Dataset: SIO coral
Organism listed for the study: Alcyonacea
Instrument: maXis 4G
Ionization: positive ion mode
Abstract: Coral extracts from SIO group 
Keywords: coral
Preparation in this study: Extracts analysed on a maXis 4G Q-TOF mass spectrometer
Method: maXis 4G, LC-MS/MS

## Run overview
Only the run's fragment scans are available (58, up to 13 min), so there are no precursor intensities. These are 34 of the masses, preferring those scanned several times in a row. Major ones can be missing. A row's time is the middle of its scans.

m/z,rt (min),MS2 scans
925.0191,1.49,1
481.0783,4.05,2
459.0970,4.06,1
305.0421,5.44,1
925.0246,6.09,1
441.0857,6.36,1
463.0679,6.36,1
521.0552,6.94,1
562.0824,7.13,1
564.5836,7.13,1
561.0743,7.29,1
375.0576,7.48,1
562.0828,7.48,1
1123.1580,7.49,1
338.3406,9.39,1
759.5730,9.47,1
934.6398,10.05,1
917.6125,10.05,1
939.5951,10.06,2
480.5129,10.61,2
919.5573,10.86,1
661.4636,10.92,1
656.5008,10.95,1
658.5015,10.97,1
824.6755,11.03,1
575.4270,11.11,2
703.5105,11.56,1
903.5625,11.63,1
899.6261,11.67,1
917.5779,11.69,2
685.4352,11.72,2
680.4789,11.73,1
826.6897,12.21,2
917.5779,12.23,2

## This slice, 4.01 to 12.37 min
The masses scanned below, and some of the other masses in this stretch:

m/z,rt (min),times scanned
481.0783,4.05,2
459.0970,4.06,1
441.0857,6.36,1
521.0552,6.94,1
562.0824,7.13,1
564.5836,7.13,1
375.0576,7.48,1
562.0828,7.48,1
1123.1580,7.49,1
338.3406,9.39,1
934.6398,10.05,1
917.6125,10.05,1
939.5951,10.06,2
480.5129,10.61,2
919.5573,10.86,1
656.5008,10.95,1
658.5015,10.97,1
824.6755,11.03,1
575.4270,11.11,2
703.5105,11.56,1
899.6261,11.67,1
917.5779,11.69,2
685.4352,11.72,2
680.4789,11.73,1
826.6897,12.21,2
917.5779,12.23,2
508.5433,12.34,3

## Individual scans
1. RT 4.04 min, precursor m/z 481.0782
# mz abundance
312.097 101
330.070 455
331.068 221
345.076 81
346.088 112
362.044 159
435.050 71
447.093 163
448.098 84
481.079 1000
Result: Not annotated.

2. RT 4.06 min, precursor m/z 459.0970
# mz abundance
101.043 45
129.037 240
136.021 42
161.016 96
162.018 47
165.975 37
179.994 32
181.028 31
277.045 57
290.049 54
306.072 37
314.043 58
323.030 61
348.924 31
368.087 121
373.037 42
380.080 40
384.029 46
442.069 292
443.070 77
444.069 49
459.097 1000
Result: Losses from the precursor: NH3 to 442.069. Ranked ion formulas (unconfirmed): C15H24N4NaO7S2+, score 0.30.

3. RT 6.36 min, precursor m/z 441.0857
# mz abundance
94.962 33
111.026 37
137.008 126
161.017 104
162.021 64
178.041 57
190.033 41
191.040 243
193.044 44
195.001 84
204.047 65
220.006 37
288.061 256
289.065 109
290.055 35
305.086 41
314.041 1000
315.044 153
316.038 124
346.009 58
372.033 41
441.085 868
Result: Ranked ion formulas (unconfirmed): C20H17N4O6S+, score 0.24.

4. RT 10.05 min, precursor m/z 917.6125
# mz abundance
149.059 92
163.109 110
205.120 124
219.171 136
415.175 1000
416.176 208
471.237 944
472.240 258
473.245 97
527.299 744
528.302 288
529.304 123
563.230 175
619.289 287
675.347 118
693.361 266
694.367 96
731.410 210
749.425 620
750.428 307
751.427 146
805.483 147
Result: Tentatively CC(C)(C)c1cc(CCC(=O)OCC(CO)(COC(=O)CCc2cc(C(C)(C)C)c(O)c(C(C)(C)C)c2)COC(=O)CCc2cc(C(C)(C)C)c(O)c(C(C)(C)C)c2)cc(C(C)(C)C)c1O (C56H84O10, [M+H]+).
Peak formulas, by exact mass:
- 149.059 C9H9O2+
- 415.175 C23H27O7+
- 471.237 C27H35O7+
- 527.299 C31H43O7+
- 619.289 C36H43O9+
- 675.347 C40H51O9+
- 693.361 C40H53O10+
- 731.410 C44H59O9+ loss of C12H26O
- 749.425 C44H61O10+ loss of C12H24
- 805.483 C48H69O10+ loss of C8H16
Candidates for C56H84O10 [M+H]+, with the chance of each:
- CC(C)(C)c1cc(CCC(=O)OCC(CO)(COC(=O)CCc2cc(C(C)(C)C)c(O)c(C(C)(C)C)c2)COC(=O)CCc2cc(C(C)(C)C)c(O)c(C(C)(C)C)c2)cc(C(C)(C)C)c1O: 66%
- other: 34%

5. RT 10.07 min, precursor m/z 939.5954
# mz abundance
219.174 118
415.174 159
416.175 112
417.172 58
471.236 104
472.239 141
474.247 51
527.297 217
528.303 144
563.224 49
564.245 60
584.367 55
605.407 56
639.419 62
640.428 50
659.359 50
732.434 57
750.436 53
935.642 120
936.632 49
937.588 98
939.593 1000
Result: Elutes with scan 4, and the two masses fit one molecule, C56H84O10, as [M+H]+ there and [M+Na]+ here. [M+Na]+ of C56H84O10; a weak lead is CC(C)(C)c1cc(CCC(=O)OCC(CO)(COC(=O)CCc2cc(C(C)(C)C)c(O)c(C(C)(C)C)c2)COC(=O)CCc2cc(C(C)(C)C)c(O)c(C(C)(C)C)c2)cc(C(C)(C)C)c1O or something close to it. This scan alone may not settle the call.
Peak formulas, by exact mass:
- 219.174 C15H23O+
- 415.174 C23H27O7+
- 417.172 C17H30NaO10+
- 472.239 C34H32O2+•
- 528.303 C29H45NaO7+•
- 639.419 C37H60NaO7+
- 659.359 C40H51O8+
Candidates for C56H84O10 [M+Na]+, with the chance of each:
- CC(C)(C)c1cc(CCC(=O)OCC(CO)(COC(=O)CCc2cc(C(C)(C)C)c(O)c(C(C)(C)C)c2)COC(=O)CCc2cc(C(C)(C)C)c(O)c(C(C)(C)C)c2)cc(C(C)(C)C)c1O: 31%
- COCC(COC(=O)CCc1cc(C(C)C)c(O)c(C(C)(C)C)c1)(COC(=O)CCc1cc(C(C)(C)C)c(O)c(C(C)(C)C)c1)COC(=O)CCc1cc(C(C)(C)C)c(O)c(C(C)(C)C)c1: 5%
- other: 64%

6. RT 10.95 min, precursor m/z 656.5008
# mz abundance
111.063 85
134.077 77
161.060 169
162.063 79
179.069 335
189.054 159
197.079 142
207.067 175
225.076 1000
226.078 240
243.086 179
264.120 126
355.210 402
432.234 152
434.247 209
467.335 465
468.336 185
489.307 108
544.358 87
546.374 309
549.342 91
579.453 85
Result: Ranked ion formulas (unconfirmed): C37H71NO6P+, score 0.41.

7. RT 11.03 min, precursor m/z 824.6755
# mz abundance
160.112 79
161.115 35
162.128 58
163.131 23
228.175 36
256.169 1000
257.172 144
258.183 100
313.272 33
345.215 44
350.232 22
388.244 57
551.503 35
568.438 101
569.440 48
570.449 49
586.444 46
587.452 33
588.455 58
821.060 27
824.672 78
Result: Best ion formula, uncertain: C52H90NO6+.
Peak formulas, by exact mass:
- 160.112 C11H14N+
- 162.128 C11H16N+
- 256.169 C17H22NO+
- 570.449 C36H60NO4+
- 586.444 C36H60NO5+
- 824.672 C52H90NO6+ (precursor)

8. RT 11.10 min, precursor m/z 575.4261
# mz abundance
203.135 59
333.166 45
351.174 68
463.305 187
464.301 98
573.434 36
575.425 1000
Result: Best ion formula, uncertain: C33H60NaO6+. This scan alone may not settle the call.

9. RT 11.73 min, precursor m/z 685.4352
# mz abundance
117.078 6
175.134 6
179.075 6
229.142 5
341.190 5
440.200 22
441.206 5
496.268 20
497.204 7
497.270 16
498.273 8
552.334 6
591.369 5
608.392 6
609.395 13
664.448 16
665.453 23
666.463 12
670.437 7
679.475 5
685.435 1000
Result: Best ion formula, uncertain: C42H63NaO4P+.

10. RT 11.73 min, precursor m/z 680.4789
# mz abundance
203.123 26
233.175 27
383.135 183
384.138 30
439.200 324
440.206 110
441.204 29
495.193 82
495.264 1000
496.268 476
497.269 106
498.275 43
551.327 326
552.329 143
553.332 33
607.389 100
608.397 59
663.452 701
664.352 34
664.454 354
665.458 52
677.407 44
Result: Likely Tris(2,4-di-tert-butylphenyl)phosphate, CC(C)(C)c1ccc(OP(=O)(Oc2ccc(C(C)(C)C)cc2C(C)(C)C)Oc2ccc(C(C)(C)C)cc2C(C)(C)C)c(C(C)(C)C)c1 (C42H63O4P, [M+NH4]+).
Peak formulas, by exact mass:
- 439.200 C26H32O4P+
- 495.264 C30H40O4P+ loss of C12H27N
- 551.327 C34H48O4P+ loss of C8H19N
- 607.389 C38H56O4P+ loss of C4H11N
- 663.452 C42H64O4P+ loss of NH3
Candidates for C42H63O4P [M+NH4]+, with the chance of each:
- Tris(2,4-di-tert-butylphenyl)phosphate, CC(C)(C)c1ccc(OP(=O)(Oc2ccc(C(C)(C)C)cc2C(C)(C)C)Oc2ccc(C(C)(C)C)cc2C(C)(C)C)c(C(C)(C)C)c1: 82%
- other: 18%

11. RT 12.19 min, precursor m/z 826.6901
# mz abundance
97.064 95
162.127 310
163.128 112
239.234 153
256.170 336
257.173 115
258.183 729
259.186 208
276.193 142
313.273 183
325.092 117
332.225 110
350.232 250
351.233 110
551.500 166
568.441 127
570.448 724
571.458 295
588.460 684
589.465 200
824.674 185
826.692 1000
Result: Low-mass fragments fit 162.127 C11H16N+.

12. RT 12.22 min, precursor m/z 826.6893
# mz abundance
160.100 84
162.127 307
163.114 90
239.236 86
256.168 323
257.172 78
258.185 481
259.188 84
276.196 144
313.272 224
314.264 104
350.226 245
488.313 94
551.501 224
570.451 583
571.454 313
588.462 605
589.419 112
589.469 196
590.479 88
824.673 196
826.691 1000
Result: Low-mass fragments fit 162.127 C11H16N+.

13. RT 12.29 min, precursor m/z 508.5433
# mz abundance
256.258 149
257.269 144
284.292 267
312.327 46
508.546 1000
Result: Best ion formula, uncertain: C34H70NO+.

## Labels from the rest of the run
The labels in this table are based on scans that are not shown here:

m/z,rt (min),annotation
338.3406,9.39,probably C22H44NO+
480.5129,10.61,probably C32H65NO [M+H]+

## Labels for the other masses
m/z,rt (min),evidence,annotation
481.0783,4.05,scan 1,unknown
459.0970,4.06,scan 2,unknown
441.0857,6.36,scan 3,unknown
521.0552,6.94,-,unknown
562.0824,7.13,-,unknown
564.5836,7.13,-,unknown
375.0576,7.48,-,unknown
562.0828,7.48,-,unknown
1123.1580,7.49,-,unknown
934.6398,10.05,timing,"probably [M+NH4]+ of the molecule that gives 917.6125 (C56H84O10), usually a lab contaminant"
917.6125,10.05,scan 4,"tentatively CC(C)(C)c1cc(CCC(=O)OCC(CO)(COC(=O)CCc2cc(C(C)(C)C)c(O)c(C(C)(C)C)c2)COC(=O)CCc2cc(C(C)(C)C)c(O)c(C(C)(C)C)c2)cc(C(C)(C)C)c1O, C56H84O10 [M+H]+, usually a lab contaminant"
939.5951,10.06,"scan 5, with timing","probably [M+Na]+ of the molecule that gives 917.6125 (C56H84O10), usually a lab contaminant"
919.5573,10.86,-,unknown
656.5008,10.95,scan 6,unknown
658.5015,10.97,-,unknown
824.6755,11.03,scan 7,tentatively C52H90NO6+
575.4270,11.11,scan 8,tentatively C33H60NaO6+
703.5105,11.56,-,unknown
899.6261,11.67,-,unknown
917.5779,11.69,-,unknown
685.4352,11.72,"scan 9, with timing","probably [M+Na]+ of the molecule that gives 680.4789 (likely Tris(2,4-di-tert-butylphenyl)phosphate), usually a lab contaminant"
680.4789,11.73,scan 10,"likely Tris(2,4-di-tert-butylphenyl)phosphate, C42H63O4P [M+NH4]+, usually a lab contaminant"
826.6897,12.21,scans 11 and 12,unknown
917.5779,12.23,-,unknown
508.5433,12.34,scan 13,tentatively C34H70NO+

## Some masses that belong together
- At 10.05 min, 3 masses probably come from one molecule, tentatively CC(C)(C)c1cc(CCC(=O)OCC(CO)(COC(=O)CCc2cc(C(C)(C)C)c(O)c(C(C)(C)C)c2)COC(=O)CCc2cc(C(C)(C)C)c(O)c(C(C)(C)C)c2)cc(C(C)(C)C)c1O (C56H84O10), usually a lab contaminant: 917.6125 [M+H]+, 939.5951 [M+Na]+ and 934.6398 [M+NH4]+.
- At 11.73 min, 2 masses probably come from one molecule, likely Tris(2,4-di-tert-butylphenyl)phosphate (C42H63O4P), usually a lab contaminant: 680.4789 [M+NH4]+ and 685.4352 [M+Na]+.